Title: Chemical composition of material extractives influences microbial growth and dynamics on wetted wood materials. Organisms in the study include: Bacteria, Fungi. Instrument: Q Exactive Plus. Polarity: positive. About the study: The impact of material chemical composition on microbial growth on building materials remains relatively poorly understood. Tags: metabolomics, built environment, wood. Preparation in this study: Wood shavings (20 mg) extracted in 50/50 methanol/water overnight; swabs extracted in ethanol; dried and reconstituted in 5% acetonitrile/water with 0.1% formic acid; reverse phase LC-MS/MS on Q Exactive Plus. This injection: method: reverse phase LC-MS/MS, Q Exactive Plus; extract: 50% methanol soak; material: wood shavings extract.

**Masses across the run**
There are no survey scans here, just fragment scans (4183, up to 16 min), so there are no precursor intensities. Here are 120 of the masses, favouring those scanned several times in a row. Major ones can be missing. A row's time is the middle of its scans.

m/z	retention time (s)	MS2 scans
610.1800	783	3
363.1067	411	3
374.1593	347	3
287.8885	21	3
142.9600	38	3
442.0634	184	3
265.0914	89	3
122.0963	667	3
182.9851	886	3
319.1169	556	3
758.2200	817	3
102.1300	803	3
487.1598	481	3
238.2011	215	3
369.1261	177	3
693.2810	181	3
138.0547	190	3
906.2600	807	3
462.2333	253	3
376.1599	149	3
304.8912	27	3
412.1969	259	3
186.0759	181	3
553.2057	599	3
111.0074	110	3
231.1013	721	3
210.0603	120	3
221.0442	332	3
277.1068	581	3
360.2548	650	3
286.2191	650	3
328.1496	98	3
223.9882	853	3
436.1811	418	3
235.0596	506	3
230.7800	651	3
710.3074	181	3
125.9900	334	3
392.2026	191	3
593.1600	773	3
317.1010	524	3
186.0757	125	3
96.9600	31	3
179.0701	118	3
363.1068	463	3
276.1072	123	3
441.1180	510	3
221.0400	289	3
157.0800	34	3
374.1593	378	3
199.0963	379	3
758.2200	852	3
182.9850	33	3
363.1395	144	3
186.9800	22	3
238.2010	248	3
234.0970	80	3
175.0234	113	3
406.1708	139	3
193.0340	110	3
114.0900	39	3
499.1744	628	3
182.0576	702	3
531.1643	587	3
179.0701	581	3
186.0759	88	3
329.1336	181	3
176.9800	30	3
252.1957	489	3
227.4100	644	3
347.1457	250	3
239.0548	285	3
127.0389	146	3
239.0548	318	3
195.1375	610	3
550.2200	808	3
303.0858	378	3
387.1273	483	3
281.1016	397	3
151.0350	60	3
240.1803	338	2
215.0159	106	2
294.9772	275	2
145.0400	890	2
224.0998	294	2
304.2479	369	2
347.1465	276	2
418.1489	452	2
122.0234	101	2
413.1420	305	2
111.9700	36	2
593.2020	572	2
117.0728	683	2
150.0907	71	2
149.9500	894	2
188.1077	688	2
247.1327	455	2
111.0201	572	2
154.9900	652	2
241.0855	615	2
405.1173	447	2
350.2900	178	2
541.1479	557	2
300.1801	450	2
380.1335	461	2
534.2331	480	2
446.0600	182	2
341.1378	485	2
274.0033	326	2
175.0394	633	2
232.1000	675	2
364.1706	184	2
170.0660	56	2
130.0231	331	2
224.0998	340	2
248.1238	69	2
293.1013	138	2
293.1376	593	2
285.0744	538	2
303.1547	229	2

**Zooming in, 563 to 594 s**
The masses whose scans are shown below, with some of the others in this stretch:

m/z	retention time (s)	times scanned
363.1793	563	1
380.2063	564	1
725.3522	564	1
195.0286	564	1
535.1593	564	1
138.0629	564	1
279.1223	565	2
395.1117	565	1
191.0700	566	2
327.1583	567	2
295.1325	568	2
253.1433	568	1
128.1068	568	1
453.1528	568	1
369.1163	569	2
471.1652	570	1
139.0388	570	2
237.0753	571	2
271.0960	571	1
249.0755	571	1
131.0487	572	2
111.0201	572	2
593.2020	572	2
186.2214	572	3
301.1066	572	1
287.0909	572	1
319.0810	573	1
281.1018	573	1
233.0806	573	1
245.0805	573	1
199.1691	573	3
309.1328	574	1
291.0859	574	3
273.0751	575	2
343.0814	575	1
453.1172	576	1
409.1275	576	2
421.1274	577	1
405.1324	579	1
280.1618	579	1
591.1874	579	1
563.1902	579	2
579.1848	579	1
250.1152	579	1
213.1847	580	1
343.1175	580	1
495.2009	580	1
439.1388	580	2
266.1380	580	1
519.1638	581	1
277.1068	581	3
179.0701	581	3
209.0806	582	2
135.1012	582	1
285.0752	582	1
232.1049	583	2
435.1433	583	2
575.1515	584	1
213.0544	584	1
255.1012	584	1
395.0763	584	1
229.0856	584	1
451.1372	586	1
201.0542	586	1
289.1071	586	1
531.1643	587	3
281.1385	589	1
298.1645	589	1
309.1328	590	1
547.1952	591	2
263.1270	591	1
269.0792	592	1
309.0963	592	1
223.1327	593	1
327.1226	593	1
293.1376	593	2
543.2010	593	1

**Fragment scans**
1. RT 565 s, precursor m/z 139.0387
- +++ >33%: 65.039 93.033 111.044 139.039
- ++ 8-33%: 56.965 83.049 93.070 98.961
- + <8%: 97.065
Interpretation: Composition C7H7O3+; not identified further. Possibly formed in the source.
Peaks: 65.039 = C5H5+ (C2H2O3 lost); 83.049 = C5H7O+ (C2O2 lost); 93.033 = C6H5O+ (CH2O2 lost); 111.044 = C6H7O2+ (CO lost); 139.039 = C7H7O3+ (precursor)

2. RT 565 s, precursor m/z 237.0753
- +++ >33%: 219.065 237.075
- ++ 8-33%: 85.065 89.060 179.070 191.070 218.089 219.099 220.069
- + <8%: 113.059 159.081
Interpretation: Ion C12H13O5+, likely [M+H]+ of C12H12O5; structure open.
Peaks: 85.065 = C5H9O+ (C7H4O4 lost); 89.060 = C4H9O2+ (C8H4O3 lost); 113.059 = C6H9O2+ (C6H4O3 lost); 159.081 = C11H11O+ (CH2O4 lost); 179.070 = C10H11O3+ (C2H2O2 lost); 191.070 = C11H11O3+ (CH2O2 lost); 219.065 = C12H11O4+ (H2O lost); 237.075 = C12H13O5+ (precursor)

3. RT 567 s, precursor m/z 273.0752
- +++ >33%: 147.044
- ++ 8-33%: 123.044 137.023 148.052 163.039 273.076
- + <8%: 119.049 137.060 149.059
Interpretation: Composition C15H13O5+; not identified further.
Peaks: 119.049 = C8H7O+ (C7H6O4 lost); 123.044 = C7H7O2+ (C8H6O3 lost); 137.023 = C7H5O3+ (C8H8O2 lost); 137.060 = C8H9O2+ (C7H4O3 lost); 147.044 = C9H7O2+ (C6H6O3 lost); 149.059 = C9H9O2+ (C6H4O3 lost); 163.039 = C9H7O3+ (C6H6O2 lost); 273.076 = C15H13O5+ (precursor)

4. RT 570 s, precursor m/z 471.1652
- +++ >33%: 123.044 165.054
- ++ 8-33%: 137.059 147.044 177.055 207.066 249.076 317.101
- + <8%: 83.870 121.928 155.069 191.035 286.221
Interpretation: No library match. Formula candidates: C25H27O9+, score 0.52. If right, neutral C25H26O9, [M+H]+. Assuming C25H27O9+: assigned product ions: 317.101 C17H17O6+, 249.076 C13H13O5+, 207.066 C11H11O4+, 191.035 C10H7O4+, 177.055 C10H9O3+, 165.054 C9H9O3+, 155.069 C8H11O3+, 147.044 C9H7O2+, 137.059 C8H9O2+, 123.044 C7H7O2+.

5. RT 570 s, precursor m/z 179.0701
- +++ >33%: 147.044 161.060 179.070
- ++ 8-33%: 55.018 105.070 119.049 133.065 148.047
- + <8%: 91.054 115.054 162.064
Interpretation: Coniferyl aldehyde, C10H10O3, [M+H]+, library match (level 2). SMILES COc1cc(C=CC=O)ccc1O. Belongs to Benzenoids / Phenols.
Peaks: 55.018 = C3H3O+ (C7H8O2 lost); 91.054 = C7H7+ benzyl/tropylium; 105.070 = C8H9+ (C2H2O3 lost); 115.054 = C9H7+ (CH2O2 + H2O lost); 119.049 = C8H7O+ (C2H4O2 lost); 133.065 = C9H9O+ (CH2O2 lost); 147.044 = C9H7O2+ coumaroyl acylium; 161.060 = C10H9O2+ (H2O lost); 179.070 = C10H11O3+ (precursor)

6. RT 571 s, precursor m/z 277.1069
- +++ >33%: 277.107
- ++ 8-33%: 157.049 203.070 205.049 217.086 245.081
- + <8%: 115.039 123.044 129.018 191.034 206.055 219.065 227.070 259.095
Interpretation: Composition C15H17O5+; not identified further. Class: Coumarins and derivatives.
Peaks: 115.039 = C5H7O3+ (C10H10O2 lost); 123.044 = C7H7O2+ (C8H10O3 lost); 129.018 = C5H5O4+ (C10H12O lost); 157.049 = C7H9O4+ (C8H8O lost); 191.034 = C10H7O4+ (C5H10O lost); 203.070 = C12H11O3+ (C3H6O2 lost); 205.049 = C11H9O4+ (C4H8O lost); 217.086 = C13H13O3+ (C2H4O2 lost); 219.065 = C12H11O4+ (C3H6O lost); 227.070 = C14H11O3+; 245.081 = C14H13O4+ (CH4O lost); 259.095 = C15H15O4+ (H2O lost); 277.107 = C15H17O5+ (precursor)

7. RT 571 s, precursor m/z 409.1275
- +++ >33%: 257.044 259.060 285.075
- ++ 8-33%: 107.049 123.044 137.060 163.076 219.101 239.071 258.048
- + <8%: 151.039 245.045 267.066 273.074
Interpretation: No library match. Formula candidates: C23H21O7+, score 0.42.

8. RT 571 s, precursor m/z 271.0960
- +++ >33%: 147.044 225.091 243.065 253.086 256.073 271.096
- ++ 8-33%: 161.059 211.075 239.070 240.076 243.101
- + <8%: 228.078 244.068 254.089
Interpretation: Composition C16H15O4+; not identified further.
Peaks: 147.044 = C9H7O2+ (C7H8O2 lost); 161.059 = C10H9O2+ (C6H6O2 lost); 211.075 = C14H11O2+ (C2H4O2 lost); 225.091 = C15H13O2+ (CH2O2 lost); 239.070 = C15H11O3+ (CH4O lost); 243.065 = C14H11O4+ (C2H4 lost); 243.101 = C15H15O3+ (CO lost); 253.086 = C16H13O3+ (H2O lost); 271.096 = C16H15O4+ (precursor)

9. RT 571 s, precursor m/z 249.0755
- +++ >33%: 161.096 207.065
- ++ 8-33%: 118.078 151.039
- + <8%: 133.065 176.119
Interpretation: Ion C13H13O5+, likely [M+H]+ of C13H12O5; structure open.
Peaks: 133.065 = C9H9O+ (C4H4O4 lost); 151.039 = C8H7O3+ (C5H6O2 lost); 161.096 = C11H13O+ (C2O4 lost); 207.065 = C11H11O4+ (C2H2O lost)

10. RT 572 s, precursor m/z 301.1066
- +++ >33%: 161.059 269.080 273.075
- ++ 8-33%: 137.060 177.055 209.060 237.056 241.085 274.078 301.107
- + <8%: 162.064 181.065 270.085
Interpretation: Composition C17H17O5+; not identified further.
Peaks: 137.060 = C8H9O2+ (C9H8O3 lost); 161.059 = C10H9O2+ (C7H8O3 lost); 177.055 = C10H9O3+ (C7H8O2 lost); 181.065 = C13H9O+ (C4H8O4 lost); 209.060 = C14H9O2+ (C3H8O3 lost); 237.056 = C15H9O3+; 241.085 = C15H13O3+ (C2H4O2 lost); 269.080 = C16H13O4+ (CH4O lost); 273.075 = C15H13O5+ (C2H4 lost); 301.107 = C17H17O5+ (precursor)

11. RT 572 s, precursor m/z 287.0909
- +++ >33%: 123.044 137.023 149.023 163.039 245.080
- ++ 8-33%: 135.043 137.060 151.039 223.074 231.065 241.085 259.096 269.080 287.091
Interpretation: Ion C16H15O5+, likely [M+H]+ of C16H14O5; structure open.
Ranked candidates for C16H14O5 [M+H]+: Brazilin, Oc1ccc2c(c1)OCC1(O)Cc3cc(O)c(O)cc3C21 (0.16); 6alpha-Hydroxyisomedicarpin, COc1ccc2c(c1)OCC1(O)c3ccc(O)cc3OC21 (0.09); Vestitone, COc1ccc(C2COc3cc(O)ccc3C2=O)c(O)c1 (0.05); 6alpha-Hydroxymedicarpin, COc1ccc2c(c1)OC1c3ccc(O)cc3OCC21O (0.04); COc1ccc2c(c1)OC1c3ccc(O)c(O)c3OCC21 (0.04); not listed (0.62)
Peaks: 123.044 = C7H7O2+ (C9H8O3 lost); 135.043 = C8H7O2+ (C8H8O3 lost); 137.023 = C7H5O3+ (C9H10O2 lost); 137.060 = C8H9O2+ (C8H6O3 lost); 149.023 = C8H5O3+ (C8H10O2 lost); 151.039 = C8H7O3+ (C8H8O2 lost); 163.039 = C9H7O3+ (C7H8O2 lost); 223.074 = C15H11O2+ (CH2O2 + H2O lost); 231.065 = C13H11O4+ (C3H4O lost); 241.085 = C15H13O3+ (CH2O2 lost); 245.080 = C14H13O4+ (C2H2O lost); 259.096 = C15H15O4+ (CO lost); 269.080 = C16H13O4+ (H2O lost); 287.091 = C16H15O5+ (precursor)

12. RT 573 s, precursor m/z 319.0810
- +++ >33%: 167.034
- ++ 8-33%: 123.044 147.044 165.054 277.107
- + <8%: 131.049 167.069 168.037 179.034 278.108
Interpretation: Ion C16H15O7+, likely [M+H]+ of C16H14O7; structure open. Class: Flavonoids.
Ranked candidates for C16H14O7 [M+H]+: O=Cc1c(O)cc(O)c2c1OC(c1ccc(O)c(O)c1)C(O)C2 (0.20); O=Cc1c(O)cc2c(c1O)CC(O)C(c1ccc(O)c(O)c1)O2 (0.18); Oc1ccc(C2Oc3cc4c(c(O)c3CC2O)OCO4)cc1O (in silico) (0.06); not listed (0.56)
Peaks: 123.044 = C7H7O2+ (C9H8O5 lost); 131.049 = C9H7O+ (C7H8O6 lost); 147.044 = C9H7O2+ (C7H8O5 lost); 165.054 = C9H9O3+ (C7H6O4 lost); 167.034 = C8H7O4+ (C8H8O3 lost); 167.069 = C9H11O3+ (C7H4O4 lost); 179.034 = C9H7O4+ (C7H8O3 lost)

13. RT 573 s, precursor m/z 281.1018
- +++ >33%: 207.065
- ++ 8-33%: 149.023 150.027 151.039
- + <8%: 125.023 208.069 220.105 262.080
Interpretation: Tentative composition C14H17O6+. This ion alone may not settle the call.
Peaks: 125.023 = C6H5O3+ (C8H12O3 lost); 149.023 = C8H5O3+ (C6H12O3 lost); 151.039 = C8H7O3+ (C6H10O3 lost); 207.065 = C11H11O4+ (C3H6O2 lost)

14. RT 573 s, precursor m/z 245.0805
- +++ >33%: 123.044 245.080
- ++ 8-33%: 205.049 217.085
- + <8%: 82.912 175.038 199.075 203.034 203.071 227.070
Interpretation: Composition C14H13O4+; not identified further.
Peaks: 123.044 = C7H7O2+ (C7H6O2 lost); 175.038 = C10H7O3+ (C4H6O lost); 199.075 = C13H11O2+ (CH2O2 lost); 203.034 = C11H7O4+ (C3H6 lost); 203.071 = C12H11O3+ (C2H2O lost); 205.049 = C11H9O4+ (C3H4 lost); 217.085 = C13H13O3+ (CO lost); 227.070 = C14H11O3+ (H2O lost); 245.080 = C14H13O4+ (precursor)

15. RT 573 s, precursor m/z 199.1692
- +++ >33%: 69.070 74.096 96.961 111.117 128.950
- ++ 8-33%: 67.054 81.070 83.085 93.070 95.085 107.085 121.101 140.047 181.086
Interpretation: Composition C12H23O2+; not identified further.
Peaks: 67.054 = C5H7+ (C7H16O2 lost); 69.070 = C5H9+ (C7H14O2 lost); 81.070 = C6H9+ (C6H14O2 lost); 83.085 = C6H11+ (C6H12O2 lost); 93.070 = C7H9+; 95.085 = C7H11+ (C5H12O2 lost); 107.085 = C8H11+; 111.117 = C8H15+ (C4H8O2 lost); 121.101 = C9H13+

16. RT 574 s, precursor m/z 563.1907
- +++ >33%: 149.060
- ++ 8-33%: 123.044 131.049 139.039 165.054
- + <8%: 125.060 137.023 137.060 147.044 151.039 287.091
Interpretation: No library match. Formula candidates: C31H31O10+, score 0.23.

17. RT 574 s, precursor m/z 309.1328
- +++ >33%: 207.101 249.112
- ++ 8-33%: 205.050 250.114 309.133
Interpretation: Tentative composition C16H21O6+. This ion alone may not settle the call.
Peaks: 205.050 = C11H9O4+ (C5H12O2 lost); 207.101 = C12H15O3+ (C4H6O3 lost); 249.112 = C14H17O4+ (C2H4O2 lost); 309.133 = C16H21O6+ (precursor)

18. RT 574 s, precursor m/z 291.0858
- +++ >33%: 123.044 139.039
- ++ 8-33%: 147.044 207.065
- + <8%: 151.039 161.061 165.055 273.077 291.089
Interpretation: [M+H]+ of epicatechin (C15H14O6); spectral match. Oc1cc(O)c2c(c1)OC(c1ccc(O)c(O)c1)C(O)C2 Could also be 3`,4,4`,5,7-Pentahydroxyflavan (Oc1cc(O)c2c(c1)OC(c1ccc(O)c(O)c1)CC2O). Compound class: Phenylpropanoids and polyketides > Flavonoids.
Peaks: 123.044 = C7H7O2+ (C8H8O4 lost); 139.039 = C7H7O3+ (C8H8O3 lost); 147.044 = C9H7O2+ (C6H8O4 lost); 151.039 = C8H7O3+ (C7H8O3 lost); 161.061 = C10H9O2+ (C5H6O4 lost); 165.055 = C9H9O3+ (C6H6O3 lost); 207.065 = C11H11O4+ (C4H4O2 lost); 291.089 = C15H15O6+ (precursor)

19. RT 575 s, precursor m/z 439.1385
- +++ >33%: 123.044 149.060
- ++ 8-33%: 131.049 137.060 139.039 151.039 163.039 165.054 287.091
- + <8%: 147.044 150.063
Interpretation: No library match. Formula candidates: C24H23O8+, score 0.41.

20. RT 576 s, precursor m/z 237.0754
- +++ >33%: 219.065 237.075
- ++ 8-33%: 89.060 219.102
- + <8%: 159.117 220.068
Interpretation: Ion C12H13O5+, likely [M+H]+ of C12H12O5; structure open.
Peaks: 89.060 = C4H9O2+ (C8H4O3 lost); 219.065 = C12H11O4+ (H2O lost); 237.075 = C12H13O5+ (precursor)

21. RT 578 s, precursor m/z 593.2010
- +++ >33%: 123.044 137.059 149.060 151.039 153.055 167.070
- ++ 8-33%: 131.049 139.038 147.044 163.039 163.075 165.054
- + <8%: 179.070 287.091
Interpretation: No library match. Formula candidates: C32H33O11+, score 0.16.

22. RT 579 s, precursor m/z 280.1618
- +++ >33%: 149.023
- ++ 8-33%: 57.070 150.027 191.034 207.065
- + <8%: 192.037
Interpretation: Ion C16H23O4+, likely [M+H]+ of C16H22O4; structure open. What was isolated is the M+1 isotope of that ion.

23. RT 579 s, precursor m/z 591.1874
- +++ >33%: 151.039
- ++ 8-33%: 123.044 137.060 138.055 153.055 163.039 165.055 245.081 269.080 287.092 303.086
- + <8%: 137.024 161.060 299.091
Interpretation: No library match. Formula candidates: C32H31O11+, score 0.15.

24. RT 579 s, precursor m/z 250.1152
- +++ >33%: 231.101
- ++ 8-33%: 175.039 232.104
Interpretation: Tentative composition C14H17O4+. What was isolated is the M+1 isotope of that ion.

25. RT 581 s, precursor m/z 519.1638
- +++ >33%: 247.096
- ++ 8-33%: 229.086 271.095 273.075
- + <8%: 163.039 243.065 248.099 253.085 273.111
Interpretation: Ion C27H28NaO9+, likely [M+Na]+ of C27H28O9; structure open. This ion alone may not settle the call.
Peaks: 163.039 = C9H7O3+; 229.086 = C14H13O3+

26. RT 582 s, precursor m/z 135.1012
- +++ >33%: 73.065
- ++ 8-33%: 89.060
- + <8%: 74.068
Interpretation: [M+H]+ of C6H14O3, probably 2-(2-Ethoxyethoxy)ethanol, CCOCCOCCO. Class: Organooxygen compounds.
Ranked candidates for C6H14O3 [M+H]+: 2-(2-Ethoxyethoxy)ethanol, CCOCCOCCO (0.80); not listed (0.20)
Peaks: 73.065 = C4H9O+ (*CCOCC); 89.060 = C4H9O2+ (C2H6O lost)

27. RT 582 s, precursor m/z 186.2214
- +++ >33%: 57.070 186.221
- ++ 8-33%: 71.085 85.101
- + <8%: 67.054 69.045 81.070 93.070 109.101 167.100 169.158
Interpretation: Composition C12H28N+; not identified further. Class: Organonitrogen compounds.
Peaks: 57.070 = C4H9+ (C8H19N lost); 71.085 = C5H11+ (C7H17N lost); 85.101 = C6H13+ (C6H15N lost); 186.221 = C12H28N+ (precursor)

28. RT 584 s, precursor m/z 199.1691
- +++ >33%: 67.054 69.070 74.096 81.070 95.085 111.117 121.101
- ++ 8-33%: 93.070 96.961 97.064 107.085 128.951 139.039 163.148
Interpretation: Ion C12H23O2+, likely [M+H]+ of C12H22O2; structure open.
Peaks: 67.054 = C5H7+ (C7H16O2 lost); 69.070 = C5H9+ (C7H14O2 lost); 81.070 = C6H9+ (C6H14O2 lost); 93.070 = C7H9+; 95.085 = C7H11+ (C5H12O2 lost); 97.064 = C6H9O+ (C6H14O lost); 107.085 = C8H11+; 111.117 = C8H15+ (C4H8O2 lost); 121.101 = C9H13+; 163.148 = C12H19+ (2 H2O lost)

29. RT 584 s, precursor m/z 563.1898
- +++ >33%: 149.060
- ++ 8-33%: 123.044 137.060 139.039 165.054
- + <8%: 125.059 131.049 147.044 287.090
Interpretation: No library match. Formula candidates: C31H31O10+, score 0.23.

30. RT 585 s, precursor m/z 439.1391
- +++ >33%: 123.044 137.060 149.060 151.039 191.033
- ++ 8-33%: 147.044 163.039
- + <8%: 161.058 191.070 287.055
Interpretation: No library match. Formula candidates: C24H23O8+, score 0.32.

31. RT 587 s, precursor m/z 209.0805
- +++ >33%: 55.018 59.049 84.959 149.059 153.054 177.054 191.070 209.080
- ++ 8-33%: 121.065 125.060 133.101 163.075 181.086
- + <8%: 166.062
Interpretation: Composition C11H13O4+; not identified further.
Peaks: 55.018 = C3H3O+ (C8H10O3 lost); 59.049 = C3H7O+ (C8H6O3 lost); 121.065 = C8H9O+ (C3H4O3 lost); 125.060 = C7H9O2+ (C4H4O2 lost); 149.059 = C9H9O2+ (C2H4O2 lost); 153.054 = C8H9O3+ (C3H4O lost); 163.075 = C10H11O2+ (CH2O2 lost); 177.054 = C10H9O3+ (CH4O lost); 181.086 = C10H13O3+ (CO lost); 191.070 = C11H11O3+ (H2O lost); 209.080 = C11H13O4+ (precursor)

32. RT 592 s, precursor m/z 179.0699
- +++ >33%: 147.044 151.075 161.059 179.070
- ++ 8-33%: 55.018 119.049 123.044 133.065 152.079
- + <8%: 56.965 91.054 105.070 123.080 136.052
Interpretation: Ion C10H11O3+, likely [M+H]+ of C10H10O3; structure open.
Ranked candidates for C10H10O3 [M+H]+: CC=CC1=CC(=O)C(OC)=CC1=O (in silico) (0.13); 3-(4-Hydroxy-2-methoxyphenyl)-2-propenal, COc1cc(O)ccc1C=CC=O (0.07); not listed (0.80)
Peaks: 55.018 = C3H3O+ (C7H8O2 lost); 91.054 = C7H7+ (C3H4O3 lost); 105.070 = C8H9+ (C2H2O3 lost); 119.049 = C8H7O+ (C2H4O2 lost); 123.044 = C7H7O2+ (C3H4O lost); 123.080 = C8H11O+ (C2O2 lost); 133.065 = C9H9O+ (CH2O2 lost); 147.044 = C9H7O2+ (CH4O lost); 151.075 = C9H11O2+ (CO lost); 161.059 = C10H9O2+ (H2O lost); 179.070 = C10H11O3+ (precursor)

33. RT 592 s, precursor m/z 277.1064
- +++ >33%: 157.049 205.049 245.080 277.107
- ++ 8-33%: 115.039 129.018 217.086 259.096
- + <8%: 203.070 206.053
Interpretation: Ion C15H17O5+, likely [M+H]+ of C15H16O5; structure open. Class: Coumarins and derivatives.
Peaks: 115.039 = C5H7O3+ (C10H10O2 lost); 129.018 = C5H5O4+ (C10H12O lost); 157.049 = C7H9O4+ (C8H8O lost); 203.070 = C12H11O3+ (C3H6O2 lost); 205.049 = C11H9O4+ (C4H8O lost); 217.086 = C13H13O3+ (C2H4O2 lost); 245.080 = C14H13O4+ (CH4O lost); 259.096 = C15H15O4+ (H2O lost); 277.107 = C15H17O5+ (precursor)

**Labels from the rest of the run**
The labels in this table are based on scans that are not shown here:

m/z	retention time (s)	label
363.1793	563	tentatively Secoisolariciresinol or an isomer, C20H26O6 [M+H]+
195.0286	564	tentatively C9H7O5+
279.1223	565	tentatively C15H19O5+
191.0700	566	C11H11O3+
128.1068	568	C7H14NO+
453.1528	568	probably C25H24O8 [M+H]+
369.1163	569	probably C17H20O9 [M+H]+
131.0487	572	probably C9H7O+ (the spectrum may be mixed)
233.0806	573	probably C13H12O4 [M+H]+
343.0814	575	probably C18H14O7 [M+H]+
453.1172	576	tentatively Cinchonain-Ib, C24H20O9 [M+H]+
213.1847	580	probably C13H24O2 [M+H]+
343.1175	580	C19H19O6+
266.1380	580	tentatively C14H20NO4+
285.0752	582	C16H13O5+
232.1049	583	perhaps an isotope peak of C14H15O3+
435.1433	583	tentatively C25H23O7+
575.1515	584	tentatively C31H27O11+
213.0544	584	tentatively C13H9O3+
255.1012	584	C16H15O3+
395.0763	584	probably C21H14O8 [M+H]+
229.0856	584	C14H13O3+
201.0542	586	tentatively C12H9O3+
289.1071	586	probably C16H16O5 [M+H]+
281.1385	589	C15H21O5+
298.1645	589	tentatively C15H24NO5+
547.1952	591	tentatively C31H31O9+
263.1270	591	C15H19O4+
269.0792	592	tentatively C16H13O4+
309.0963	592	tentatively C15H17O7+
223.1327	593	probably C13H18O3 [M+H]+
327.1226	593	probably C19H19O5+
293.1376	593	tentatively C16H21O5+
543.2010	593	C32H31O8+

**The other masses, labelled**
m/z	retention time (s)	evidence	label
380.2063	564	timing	probably [M+NH4]+ of the molecule that gives 363.1793 (tentatively Secoisolariciresinol or an isomer)
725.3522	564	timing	probably [2M+H]+ of the molecule that gives 363.1793 (tentatively Secoisolariciresinol or an isomer)
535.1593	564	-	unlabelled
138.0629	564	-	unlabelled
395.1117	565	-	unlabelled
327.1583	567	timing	probably [M+H-2H2O]+ of the molecule that gives 363.1793 (tentatively Secoisolariciresinol or an isomer)
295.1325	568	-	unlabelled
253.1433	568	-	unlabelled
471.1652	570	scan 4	unlabelled
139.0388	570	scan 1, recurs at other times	C7H7O3+ (perhaps background, or a peak's tail)
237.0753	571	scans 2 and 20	probably C12H12O5 [M+H]+
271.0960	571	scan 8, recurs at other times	C16H15O4+ (perhaps background, or a peak's tail)
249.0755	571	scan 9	probably C13H12O5 [M+H]+
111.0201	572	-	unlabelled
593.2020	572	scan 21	unlabelled
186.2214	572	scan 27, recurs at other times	C12H28N+ (perhaps background, or a peak's tail)
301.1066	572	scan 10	C17H17O5+
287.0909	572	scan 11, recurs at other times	probably C16H14O5 [M+H]+ (perhaps background, or a peak's tail)
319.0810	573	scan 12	probably C16H14O7 [M+H]+
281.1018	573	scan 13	tentatively C14H17O6+
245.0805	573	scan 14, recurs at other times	C14H13O4+ (perhaps background, or a peak's tail)
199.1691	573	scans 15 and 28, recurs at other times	probably C12H22O2 [M+H]+ (perhaps background, or a peak's tail)
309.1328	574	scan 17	tentatively C16H21O6+
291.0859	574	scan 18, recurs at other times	putatively epicatechin or an isomer, C15H14O6 [M+H]+ (perhaps background, or a peak's tail)
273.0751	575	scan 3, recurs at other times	C15H13O5+ (perhaps background, or a peak's tail)
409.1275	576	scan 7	unlabelled
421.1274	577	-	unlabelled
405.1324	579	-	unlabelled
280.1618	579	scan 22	perhaps an isotope peak of C16H23O4+
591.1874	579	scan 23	unlabelled
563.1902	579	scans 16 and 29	unlabelled
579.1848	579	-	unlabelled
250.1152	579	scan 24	perhaps an isotope peak of C14H17O4+
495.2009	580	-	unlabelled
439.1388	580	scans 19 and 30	unlabelled
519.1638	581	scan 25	probably C27H28O9 [M+Na]+
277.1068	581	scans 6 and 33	probably C15H16O5 [M+H]+
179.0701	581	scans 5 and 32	putatively Coniferyl aldehyde, C10H10O3 [M+H]+
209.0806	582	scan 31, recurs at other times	C11H13O4+ (perhaps background, or a peak's tail)
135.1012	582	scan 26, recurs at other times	likely 2-(2-Ethoxyethoxy)ethanol, C6H14O3 [M+H]+, usually a lab contaminant (perhaps background, or a peak's tail)
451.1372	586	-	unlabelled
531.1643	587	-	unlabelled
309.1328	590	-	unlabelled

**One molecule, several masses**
- At 563 s, 4 masses probably come from one molecule, tentatively Secoisolariciresinol or an isomer (C20H26O6): 363.1793 [M+H]+, 380.2063 [M+NH4]+, 327.1583 [M+H-2H2O]+ and 725.3522 [2M+H]+.